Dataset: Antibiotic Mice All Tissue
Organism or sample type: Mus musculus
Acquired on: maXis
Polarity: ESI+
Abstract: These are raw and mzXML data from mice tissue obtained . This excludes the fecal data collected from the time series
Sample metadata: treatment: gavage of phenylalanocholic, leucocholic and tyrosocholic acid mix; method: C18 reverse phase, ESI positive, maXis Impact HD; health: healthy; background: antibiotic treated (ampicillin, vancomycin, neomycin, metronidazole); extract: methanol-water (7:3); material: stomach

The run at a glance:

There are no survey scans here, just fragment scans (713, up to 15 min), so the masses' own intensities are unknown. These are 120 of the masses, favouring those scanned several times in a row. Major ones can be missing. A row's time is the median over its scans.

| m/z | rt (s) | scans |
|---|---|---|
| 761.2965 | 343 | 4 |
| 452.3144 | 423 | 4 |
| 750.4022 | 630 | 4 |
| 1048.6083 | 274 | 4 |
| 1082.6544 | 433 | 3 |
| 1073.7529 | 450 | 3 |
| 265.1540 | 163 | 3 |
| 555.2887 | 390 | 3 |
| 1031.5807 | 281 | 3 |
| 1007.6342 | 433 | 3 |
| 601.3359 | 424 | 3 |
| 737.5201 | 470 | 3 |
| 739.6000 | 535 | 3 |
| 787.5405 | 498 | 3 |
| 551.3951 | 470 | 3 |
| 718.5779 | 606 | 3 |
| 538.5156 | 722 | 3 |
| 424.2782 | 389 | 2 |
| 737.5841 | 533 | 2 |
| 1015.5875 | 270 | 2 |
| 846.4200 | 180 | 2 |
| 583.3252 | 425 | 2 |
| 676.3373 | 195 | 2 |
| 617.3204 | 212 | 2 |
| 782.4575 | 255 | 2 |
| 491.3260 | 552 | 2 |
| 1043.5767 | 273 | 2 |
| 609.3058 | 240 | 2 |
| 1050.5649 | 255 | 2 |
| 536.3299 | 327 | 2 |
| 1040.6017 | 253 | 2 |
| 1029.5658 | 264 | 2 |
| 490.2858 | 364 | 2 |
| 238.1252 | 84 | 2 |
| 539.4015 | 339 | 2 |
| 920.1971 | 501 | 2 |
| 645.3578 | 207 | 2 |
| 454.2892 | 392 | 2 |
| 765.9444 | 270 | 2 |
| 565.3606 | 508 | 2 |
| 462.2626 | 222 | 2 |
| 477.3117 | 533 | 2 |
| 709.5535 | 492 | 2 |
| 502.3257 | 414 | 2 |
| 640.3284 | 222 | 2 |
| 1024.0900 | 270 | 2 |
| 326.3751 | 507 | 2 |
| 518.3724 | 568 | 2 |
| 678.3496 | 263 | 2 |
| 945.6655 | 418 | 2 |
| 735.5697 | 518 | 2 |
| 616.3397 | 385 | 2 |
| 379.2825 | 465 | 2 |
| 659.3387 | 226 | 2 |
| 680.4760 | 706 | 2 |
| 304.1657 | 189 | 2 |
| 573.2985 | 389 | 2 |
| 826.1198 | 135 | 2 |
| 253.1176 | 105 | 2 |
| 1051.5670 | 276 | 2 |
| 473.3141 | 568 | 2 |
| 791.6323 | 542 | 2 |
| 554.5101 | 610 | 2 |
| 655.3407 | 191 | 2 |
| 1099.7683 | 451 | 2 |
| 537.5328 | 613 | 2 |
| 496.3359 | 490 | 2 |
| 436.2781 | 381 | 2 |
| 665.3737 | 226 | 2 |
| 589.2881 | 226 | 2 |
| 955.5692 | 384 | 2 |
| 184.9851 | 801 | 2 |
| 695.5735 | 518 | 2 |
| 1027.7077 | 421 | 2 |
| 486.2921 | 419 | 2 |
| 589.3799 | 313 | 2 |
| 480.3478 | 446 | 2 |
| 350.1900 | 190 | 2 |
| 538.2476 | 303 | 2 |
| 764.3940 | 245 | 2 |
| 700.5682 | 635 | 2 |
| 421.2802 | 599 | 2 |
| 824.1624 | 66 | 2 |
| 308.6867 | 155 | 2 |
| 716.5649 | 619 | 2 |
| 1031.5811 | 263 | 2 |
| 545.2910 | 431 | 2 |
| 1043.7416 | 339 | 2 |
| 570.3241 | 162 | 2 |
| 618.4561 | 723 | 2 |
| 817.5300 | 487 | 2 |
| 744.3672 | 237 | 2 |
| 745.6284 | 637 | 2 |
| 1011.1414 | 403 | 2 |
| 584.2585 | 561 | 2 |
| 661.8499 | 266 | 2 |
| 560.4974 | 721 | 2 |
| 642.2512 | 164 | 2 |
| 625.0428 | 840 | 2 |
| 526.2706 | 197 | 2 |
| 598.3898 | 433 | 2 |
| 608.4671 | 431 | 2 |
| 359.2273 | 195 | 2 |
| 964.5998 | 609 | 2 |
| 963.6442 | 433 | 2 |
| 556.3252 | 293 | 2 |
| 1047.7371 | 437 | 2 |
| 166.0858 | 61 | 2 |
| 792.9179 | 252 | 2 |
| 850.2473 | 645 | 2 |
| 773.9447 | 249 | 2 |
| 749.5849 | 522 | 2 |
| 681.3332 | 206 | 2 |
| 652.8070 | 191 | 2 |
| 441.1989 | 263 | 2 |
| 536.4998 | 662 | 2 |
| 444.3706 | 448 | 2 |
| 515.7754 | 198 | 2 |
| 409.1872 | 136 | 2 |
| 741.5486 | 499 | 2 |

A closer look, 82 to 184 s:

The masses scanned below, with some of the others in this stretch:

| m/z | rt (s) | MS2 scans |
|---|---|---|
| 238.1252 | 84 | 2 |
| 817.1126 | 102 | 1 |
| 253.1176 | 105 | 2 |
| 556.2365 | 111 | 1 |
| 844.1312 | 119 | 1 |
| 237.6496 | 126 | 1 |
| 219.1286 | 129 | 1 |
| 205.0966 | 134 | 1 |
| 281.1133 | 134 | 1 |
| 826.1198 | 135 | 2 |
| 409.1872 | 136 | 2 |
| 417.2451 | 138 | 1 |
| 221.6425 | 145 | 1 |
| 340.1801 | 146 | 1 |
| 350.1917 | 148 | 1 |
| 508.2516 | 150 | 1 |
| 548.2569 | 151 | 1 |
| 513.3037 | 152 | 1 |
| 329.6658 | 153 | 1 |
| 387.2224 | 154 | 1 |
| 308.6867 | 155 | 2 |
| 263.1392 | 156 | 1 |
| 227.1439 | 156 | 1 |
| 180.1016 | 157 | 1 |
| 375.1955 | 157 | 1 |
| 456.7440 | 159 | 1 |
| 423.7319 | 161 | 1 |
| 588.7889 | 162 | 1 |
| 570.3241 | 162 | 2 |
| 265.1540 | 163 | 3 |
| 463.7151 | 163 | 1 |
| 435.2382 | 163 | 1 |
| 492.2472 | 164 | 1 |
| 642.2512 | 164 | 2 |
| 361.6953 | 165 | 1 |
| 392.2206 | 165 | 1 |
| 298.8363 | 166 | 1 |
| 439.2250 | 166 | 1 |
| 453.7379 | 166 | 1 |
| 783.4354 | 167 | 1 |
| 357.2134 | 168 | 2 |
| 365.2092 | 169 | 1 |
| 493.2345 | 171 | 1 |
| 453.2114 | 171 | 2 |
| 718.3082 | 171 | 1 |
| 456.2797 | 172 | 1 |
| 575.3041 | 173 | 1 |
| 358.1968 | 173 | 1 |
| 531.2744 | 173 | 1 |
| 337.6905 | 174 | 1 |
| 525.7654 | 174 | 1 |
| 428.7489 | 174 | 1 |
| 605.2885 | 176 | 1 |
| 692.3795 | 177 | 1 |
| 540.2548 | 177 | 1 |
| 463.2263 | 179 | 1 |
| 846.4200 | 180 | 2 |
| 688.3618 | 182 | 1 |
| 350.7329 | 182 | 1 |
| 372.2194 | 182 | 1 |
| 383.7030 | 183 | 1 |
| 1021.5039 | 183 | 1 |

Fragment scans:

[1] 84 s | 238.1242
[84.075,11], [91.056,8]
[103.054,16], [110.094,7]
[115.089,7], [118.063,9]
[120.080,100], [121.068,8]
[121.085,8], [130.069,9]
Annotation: Small ions: 103.054 C8H7+. Tentative formulas, best first: C13H20NOS+ 0.45. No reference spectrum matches.

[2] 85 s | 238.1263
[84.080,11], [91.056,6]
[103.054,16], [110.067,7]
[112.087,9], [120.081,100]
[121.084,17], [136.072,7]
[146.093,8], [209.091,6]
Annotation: Small ions: 120.081 C8H10N+, 84.080 C5H10N+. Tentative formulas, best first: C9H20NO6+ 0.27. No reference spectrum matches.

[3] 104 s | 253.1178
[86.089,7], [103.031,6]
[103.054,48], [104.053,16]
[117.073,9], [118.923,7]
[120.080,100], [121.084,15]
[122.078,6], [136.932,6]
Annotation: [M+H]+ of C12H16N2O4; probably H-Phe-Ser-OH, NC(Cc1ccccc1)C(=O)NC(CO)C(=O)O or a near isomer. Likely class: Carboxylic acids and derivatives.
Annotated peaks: 103.054: C8H7+; 120.080: C8H10N+

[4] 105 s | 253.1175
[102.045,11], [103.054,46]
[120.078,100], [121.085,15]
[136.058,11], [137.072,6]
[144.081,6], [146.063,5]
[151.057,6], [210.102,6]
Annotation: [M+H]+ of C12H16N2O4; probably H-Phe-Ser-OH, NC(Cc1ccccc1)C(=O)NC(CO)C(=O)O or a near isomer. Likely class: Carboxylic acids and derivatives.
Annotated peaks: 103.054: C8H7+; 121.085: C5H13O3+; 144.081: C10H10N+

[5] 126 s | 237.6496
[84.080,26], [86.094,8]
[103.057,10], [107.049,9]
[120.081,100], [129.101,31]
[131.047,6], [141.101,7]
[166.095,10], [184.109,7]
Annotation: Formula: undetermined. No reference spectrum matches.

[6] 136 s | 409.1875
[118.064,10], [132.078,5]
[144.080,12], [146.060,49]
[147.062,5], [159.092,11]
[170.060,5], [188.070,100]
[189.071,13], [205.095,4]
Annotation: The ion is C22H25N4O4+. Likely class: Indoles and derivatives.
Annotated peaks: 118.064: C8H8N+; 144.080: C10H10N+; 146.060: C9H8NO+; 159.092: C10H11N2+; 170.060: C11H8NO+; 188.070: C11H10NO2+; 205.095: C11H13N2O2+

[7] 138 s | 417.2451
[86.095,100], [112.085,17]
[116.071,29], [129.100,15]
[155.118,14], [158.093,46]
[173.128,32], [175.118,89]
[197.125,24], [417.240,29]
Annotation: C17H33N6O6+; most likely C17H32N6O6 as [M+H]+. No structure assigned. Likely class: Polypeptides.
Annotated peaks: 86.095: C5H12N+; 112.085: C5H10N3+; 116.071: C5H10NO2+; 155.118: C8H15N2O+; 173.128: C8H17N2O2+; 175.118: C6H15N4O2+; 197.125: C5H17N4O4+; 417.240: C17H33N6O6+ (precursor)

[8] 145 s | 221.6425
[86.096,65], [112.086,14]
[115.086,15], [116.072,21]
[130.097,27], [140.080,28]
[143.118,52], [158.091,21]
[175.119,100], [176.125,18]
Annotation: Formula: undetermined. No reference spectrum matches.

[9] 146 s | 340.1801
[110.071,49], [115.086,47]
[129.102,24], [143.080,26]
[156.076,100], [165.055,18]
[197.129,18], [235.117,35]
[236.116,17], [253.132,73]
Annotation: Small ions: 115.086 C5H11N2O+. Formula: undetermined. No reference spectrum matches.

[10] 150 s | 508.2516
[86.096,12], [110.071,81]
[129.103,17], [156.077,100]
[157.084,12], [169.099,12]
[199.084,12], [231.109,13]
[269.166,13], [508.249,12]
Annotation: Small ions: 129.103 C6H13N2O+, 86.096 C5H12N+. Formula: undetermined. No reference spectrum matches.

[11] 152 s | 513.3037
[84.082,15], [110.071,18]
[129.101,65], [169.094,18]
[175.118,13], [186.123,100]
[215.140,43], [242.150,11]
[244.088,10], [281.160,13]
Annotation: Ion formula probably C23H41N6O7+. A better scan would help confirm this.
Annotated peaks: 110.071: C5H8N3+; 129.101: C6H13N2O+; 175.118: C6H15N4O2+; 186.123: C8H16N3O2+; 242.150: C11H20N3O3+

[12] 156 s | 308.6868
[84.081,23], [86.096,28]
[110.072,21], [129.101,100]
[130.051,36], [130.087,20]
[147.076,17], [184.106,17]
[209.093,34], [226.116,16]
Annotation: Small ions: 86.096 C5H12N+, 84.081 C5H10N+. Formula: undetermined. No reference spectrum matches.

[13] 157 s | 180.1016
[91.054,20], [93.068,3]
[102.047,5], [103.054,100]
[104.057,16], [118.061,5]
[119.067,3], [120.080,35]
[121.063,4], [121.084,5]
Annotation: C10H14NO2+; most likely C10H13NO2 as [M+H]+. No structure assigned.
Annotated peaks: 91.054: C7H7+; 103.054: C8H7+; 120.080: C8H10N+; 121.063: C8H9O+
Ranked candidates for C10H13NO2 [M+H]+: Methyl l-phenylalaninate, COC(=O)C(N)Cc1ccccc1, p=0.23; N-(2-hydroxy-2-phenylethyl)acetamide, CC(=O)NCC(O)c1ccccc1, p=0.03; none of these, p=0.74

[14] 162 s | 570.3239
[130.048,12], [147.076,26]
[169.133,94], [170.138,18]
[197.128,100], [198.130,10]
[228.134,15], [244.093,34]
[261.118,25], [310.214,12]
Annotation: C25H44N7O8+; most likely C25H43N7O8 as [M+H]+. No structure assigned. Likely class: Polypeptides.
Annotated peaks: 147.076: C5H11N2O3+; 169.133: C9H17N2O+; 197.128: C10H17N2O2+; 228.134: C10H18N3O3+; 261.118: C9H17N4O5+

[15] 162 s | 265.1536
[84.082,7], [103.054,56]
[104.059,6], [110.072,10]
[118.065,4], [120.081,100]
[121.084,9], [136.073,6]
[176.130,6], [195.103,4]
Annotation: Tentatively Phenylalanylvaline, CC(C)C(NC(=O)C(N)Cc1ccccc1)C(=O)O or a related isomer (C14H20N2O3, [M+H]+). Likely class: Carboxylic acids and derivatives.
Annotated peaks: 84.082: C5H10N+; 103.054: C8H7+; 118.065: C8H8N+; 120.081: C8H10N+

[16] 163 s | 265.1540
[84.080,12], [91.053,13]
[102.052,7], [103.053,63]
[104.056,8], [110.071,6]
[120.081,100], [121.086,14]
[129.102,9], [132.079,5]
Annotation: Tentatively Phenylalanylvaline, CC(C)C(NC(=O)C(N)Cc1ccccc1)C(=O)O or a related isomer (C14H20N2O3, [M+H]+). Likely class: Carboxylic acids and derivatives.
Annotated peaks: 84.080: C5H10N+; 91.053: C7H7+; 103.053: C8H7+; 120.081: C8H10N+; 129.102: C6H13N2O+; 132.079: C9H10N+

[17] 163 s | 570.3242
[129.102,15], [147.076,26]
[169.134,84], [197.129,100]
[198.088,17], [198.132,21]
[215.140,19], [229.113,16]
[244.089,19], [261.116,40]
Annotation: C25H44N7O8+; most likely C25H43N7O8 as [M+H]+. No structure assigned. Likely class: Polypeptides. A better scan would help confirm this.
Annotated peaks: 129.102: C6H13N2O+; 147.076: C5H11N2O3+; 169.134: C9H17N2O+; 197.129: C10H17N2O2+; 229.113: C5H17N4O6+

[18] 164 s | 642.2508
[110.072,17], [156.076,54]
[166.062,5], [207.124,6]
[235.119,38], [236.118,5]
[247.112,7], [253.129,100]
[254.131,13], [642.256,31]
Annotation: C29H36N7O10+; most likely C29H35N7O10 as [M+H]+. No structure assigned. Likely class: Polypeptides.
Annotated peaks: 156.076: C6H10N3O2+; 236.118: C15H14N3+; 642.256: C29H36N7O10+ (precursor)
Ranked candidates for C29H35N7O10 [M+H]+: O=C(O)CC(NC(=O)C(Cc1ccc(O)cc1)NC(=O)C1CCC(=O)N1)C(=O)N1CCCC1C(=O)NC(Cc1cnc[nH]1)C(=O)O (in silico), p=0.22; none of these, p=0.78

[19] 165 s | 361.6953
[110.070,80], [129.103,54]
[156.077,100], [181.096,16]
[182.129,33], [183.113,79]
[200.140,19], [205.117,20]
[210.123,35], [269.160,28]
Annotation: Small ions: 129.103 C6H13N2O+. Formula: undetermined. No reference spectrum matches.

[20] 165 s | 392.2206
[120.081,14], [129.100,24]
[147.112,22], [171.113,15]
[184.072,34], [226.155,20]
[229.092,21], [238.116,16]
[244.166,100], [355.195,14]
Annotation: Small ions: 120.081 C8H10N+. Formula: undetermined. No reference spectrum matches.

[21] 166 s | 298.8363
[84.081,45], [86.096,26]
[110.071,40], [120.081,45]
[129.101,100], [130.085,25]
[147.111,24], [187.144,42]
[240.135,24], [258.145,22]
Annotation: Small ions: 86.096 C5H12N+, 84.081 C5H10N+. Formula: undetermined. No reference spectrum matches.

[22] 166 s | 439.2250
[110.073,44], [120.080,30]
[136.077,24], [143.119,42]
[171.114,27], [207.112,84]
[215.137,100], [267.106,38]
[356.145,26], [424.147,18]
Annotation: Small ions: 143.119 C7H15N2O+. Formula: undetermined. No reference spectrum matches.

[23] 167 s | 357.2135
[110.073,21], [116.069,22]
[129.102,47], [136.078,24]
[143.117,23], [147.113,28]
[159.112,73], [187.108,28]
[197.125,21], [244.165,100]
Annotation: Ion formula probably C16H29N4O5+. This spectrum alone may not be enough to confirm it.
Annotated peaks: 116.069: C5H10NO2+; 129.102: C6H13N2O+; 143.117: C7H15N2O+; 147.113: C6H15N2O2+; 159.112: C7H15N2O2+; 187.108: C8H15N2O3+; 244.165: C11H22N3O3+

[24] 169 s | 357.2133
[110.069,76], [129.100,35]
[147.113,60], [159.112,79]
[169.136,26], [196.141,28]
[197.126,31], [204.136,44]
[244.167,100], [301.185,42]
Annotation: Ion formula probably C16H29N4O5+. This spectrum alone may not be enough to confirm it.
Annotated peaks: 129.100: C6H13N2O+; 147.113: C6H15N2O2+; 159.112: C7H15N2O2+; 197.126: C10H17N2O2+; 301.185: C13H25N4O4+

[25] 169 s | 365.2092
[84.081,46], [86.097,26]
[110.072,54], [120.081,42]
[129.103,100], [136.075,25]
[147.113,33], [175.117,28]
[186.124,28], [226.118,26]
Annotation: Small ions: 86.097 C5H12N+, 84.081 C5H10N+. Formula: undetermined. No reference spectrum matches.

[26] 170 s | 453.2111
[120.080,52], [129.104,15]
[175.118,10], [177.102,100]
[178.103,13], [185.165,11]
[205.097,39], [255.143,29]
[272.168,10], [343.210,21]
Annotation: Ion formula probably C24H29N4O5+. A better scan would help confirm this.
Annotated peaks: 120.080: C8H10N+; 175.118: C6H15N4O2+; 177.102: C10H13N2O+; 185.165: C10H21N2O+; 205.097: C11H13N2O2+; 255.143: C11H19N4O3+

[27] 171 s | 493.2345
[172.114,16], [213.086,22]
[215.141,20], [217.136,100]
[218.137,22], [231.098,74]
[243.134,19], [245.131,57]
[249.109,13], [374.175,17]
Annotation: Formula: undetermined. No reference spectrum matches.

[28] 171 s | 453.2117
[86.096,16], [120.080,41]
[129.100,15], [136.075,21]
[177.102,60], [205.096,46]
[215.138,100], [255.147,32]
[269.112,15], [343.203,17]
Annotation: Ion formula probably C24H29N4O5+. A better scan would help confirm this.
Annotated peaks: 86.096: C5H12N+; 120.080: C8H10N+; 136.075: C8H10NO+; 177.102: C10H13N2O+; 205.096: C11H13N2O2+; 215.138: C10H19N2O3+; 255.147: C16H19N2O+; 269.112: C12H17N2O5+

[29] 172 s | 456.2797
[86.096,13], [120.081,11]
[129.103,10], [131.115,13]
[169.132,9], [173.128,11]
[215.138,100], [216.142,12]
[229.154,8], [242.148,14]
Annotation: Ion formula probably C21H38N5O6+. This spectrum alone may not be enough to confirm it.
Annotated peaks: 86.096: C5H12N+; 120.081: C8H10N+; 129.103: C6H13N2O+; 169.132: C9H17N2O+; 173.128: C8H17N2O2+; 215.138: C10H19N2O3+; 229.154: C11H21N2O3+; 242.148: C11H20N3O3+
Ranked candidates for C21H37N5O6 [M+H]+: Gln-Leu-Val-Pro, CC(C)CC(NC(=O)C(N)CCC(N)=O)C(=O)NC(C(=O)N1CCCC1C(=O)O)C(C)C, p=0.17; none of these, p=0.83

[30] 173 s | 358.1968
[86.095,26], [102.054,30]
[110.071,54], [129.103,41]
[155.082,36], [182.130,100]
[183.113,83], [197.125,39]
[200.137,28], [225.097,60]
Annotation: Small ions: 129.103 C6H13N2O+, 102.054 C4H8NO2+, 86.095 C5H12N+. Formula: undetermined. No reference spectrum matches.

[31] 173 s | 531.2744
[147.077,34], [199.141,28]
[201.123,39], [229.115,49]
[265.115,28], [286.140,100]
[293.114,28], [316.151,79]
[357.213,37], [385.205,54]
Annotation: Formula: undetermined. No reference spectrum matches.

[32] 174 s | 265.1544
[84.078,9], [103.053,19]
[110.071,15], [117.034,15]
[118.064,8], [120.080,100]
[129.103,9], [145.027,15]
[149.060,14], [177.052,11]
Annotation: Ion formula probably C14H21N2O3+.
Annotated peaks: 103.053: C8H7+; 117.034: C8H5O+; 118.064: C8H8N+; 120.080: C8H10N+; 129.103: C6H13N2O+; 145.027: C9H5O2+; 149.060: C9H9O2+; 177.052: C10H9O3+

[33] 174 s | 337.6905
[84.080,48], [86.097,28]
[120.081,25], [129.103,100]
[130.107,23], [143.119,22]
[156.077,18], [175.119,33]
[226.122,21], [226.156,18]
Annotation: Small ions: 129.103 C6H13N2O+, 86.097 C5H12N+, 84.080 C5H10N+. Formula: undetermined. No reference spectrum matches.

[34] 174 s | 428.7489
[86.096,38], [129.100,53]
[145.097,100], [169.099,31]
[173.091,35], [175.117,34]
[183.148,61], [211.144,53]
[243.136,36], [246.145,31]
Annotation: Small ions: 86.096 C5H12N+. Formula: undetermined. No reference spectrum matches.

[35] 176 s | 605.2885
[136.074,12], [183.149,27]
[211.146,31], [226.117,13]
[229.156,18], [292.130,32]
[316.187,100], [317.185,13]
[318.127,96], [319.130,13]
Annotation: Ion formula probably C28H41N6O9+. A better scan would help confirm this.
Annotated peaks: 136.074: C8H10NO+; 183.149: C10H19N2O+; 211.146: C16H19+; 226.117: C10H16N3O3+; 229.156: C16H21O+
Ranked candidates for C28H40N6O9 [M+H]+: CC(O)C(N)C(=O)NC(Cc1ccc(O)cc1)C(=O)N1CCCC1C(=O)NC(CCC(N)=O)C(=O)N1CCCC1C(=O)O (in silico), p=0.12; none of these, p=0.88

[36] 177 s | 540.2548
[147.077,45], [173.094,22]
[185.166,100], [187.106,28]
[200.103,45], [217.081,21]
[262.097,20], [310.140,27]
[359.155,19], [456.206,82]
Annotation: Formula: undetermined. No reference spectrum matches.

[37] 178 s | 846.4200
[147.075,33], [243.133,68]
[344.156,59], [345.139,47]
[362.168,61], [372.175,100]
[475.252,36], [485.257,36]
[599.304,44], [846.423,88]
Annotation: Formula: undetermined. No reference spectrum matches.

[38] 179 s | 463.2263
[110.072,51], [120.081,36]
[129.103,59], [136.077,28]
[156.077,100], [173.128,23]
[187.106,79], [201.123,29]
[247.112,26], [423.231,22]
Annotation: Tentative formulas, best first: C20H35N2O10+ 0.12. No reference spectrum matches.

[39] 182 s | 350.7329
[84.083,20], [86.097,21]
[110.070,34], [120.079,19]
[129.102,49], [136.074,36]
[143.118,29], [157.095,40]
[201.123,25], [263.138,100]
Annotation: Small ions: 86.097 C5H12N+. Formula: undetermined. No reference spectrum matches.

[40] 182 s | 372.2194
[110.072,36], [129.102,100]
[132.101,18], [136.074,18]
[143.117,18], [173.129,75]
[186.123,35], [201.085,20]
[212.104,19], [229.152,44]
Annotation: Ion formula probably C16H30N5O5+. This spectrum alone may not be enough to confirm it.
Annotated peaks: 110.072: C5H8N3+; 129.102: C6H13N2O+; 132.101: C6H14NO2+; 136.074: C8H10NO+; 143.117: C7H15N2O+; 173.129: C8H17N2O2+; 186.123: C8H16N3O2+; 201.085: C8H13N2O4+
Ranked candidates for C16H29N5O5 [M+H]+: Gln-Pro-Lys, NCCCCC(NC(=O)C1CCCN1C(=O)C(N)CCC(N)=O)C(=O)O, p=0.18; none of these, p=0.82

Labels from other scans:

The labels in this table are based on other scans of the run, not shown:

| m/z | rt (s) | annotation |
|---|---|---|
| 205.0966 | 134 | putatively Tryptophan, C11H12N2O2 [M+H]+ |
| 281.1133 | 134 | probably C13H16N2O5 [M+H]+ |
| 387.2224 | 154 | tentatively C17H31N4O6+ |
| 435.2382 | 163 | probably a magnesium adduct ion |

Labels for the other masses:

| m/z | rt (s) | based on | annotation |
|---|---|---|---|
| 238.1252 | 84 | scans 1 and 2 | not assigned |
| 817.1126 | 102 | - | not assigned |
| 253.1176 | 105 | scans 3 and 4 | likely H-Phe-Ser-OH or an isomer, C12H16N2O4 [M+H]+ |
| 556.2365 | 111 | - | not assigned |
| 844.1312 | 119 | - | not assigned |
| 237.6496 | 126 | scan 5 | not assigned |
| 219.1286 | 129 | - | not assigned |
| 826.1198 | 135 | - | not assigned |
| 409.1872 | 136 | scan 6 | C22H25N4O4+ |
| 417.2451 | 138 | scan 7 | probably C17H32N6O6 [M+H]+ |
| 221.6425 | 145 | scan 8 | not assigned |
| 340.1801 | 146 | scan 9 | not assigned |
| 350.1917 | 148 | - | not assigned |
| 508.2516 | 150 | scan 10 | not assigned |
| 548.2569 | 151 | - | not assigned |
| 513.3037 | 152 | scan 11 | tentatively C23H41N6O7+ |
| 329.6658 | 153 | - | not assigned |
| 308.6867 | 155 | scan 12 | not assigned |
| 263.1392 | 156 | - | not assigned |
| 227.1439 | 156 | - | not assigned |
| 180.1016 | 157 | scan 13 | probably C10H13NO2 [M+H]+ |
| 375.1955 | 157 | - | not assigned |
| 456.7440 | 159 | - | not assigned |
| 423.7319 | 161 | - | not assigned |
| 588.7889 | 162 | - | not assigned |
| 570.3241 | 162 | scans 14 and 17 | probably C25H43N7O8 [M+H]+ |
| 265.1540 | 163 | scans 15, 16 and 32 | tentatively Phenylalanylvaline or an isomer, C14H20N2O3 [M+H]+ |
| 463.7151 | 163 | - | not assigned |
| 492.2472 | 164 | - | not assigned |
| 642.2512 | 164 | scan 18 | probably C29H35N7O10 [M+H]+ |
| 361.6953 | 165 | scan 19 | not assigned |
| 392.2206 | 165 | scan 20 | not assigned |
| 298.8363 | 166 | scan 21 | not assigned |
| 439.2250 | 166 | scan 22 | not assigned |
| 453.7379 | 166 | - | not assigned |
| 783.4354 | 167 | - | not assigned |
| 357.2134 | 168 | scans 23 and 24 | tentatively C16H29N4O5+ |
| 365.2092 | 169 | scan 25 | not assigned |
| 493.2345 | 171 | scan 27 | not assigned |
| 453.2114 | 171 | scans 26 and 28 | tentatively C24H29N4O5+ |
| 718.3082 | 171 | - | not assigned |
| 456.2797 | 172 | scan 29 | tentatively C21H38N5O6+ |
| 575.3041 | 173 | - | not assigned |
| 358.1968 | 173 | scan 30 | not assigned |
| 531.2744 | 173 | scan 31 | not assigned |
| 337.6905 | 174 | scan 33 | not assigned |
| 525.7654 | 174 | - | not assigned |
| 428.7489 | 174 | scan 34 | not assigned |
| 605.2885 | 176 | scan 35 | tentatively C28H41N6O9+ |
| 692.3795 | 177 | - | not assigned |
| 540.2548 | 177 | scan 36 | not assigned |
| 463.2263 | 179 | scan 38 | not assigned |
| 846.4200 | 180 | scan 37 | not assigned |
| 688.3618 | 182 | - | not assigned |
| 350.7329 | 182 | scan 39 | not assigned |
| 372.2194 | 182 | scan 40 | tentatively C16H30N5O5+ |
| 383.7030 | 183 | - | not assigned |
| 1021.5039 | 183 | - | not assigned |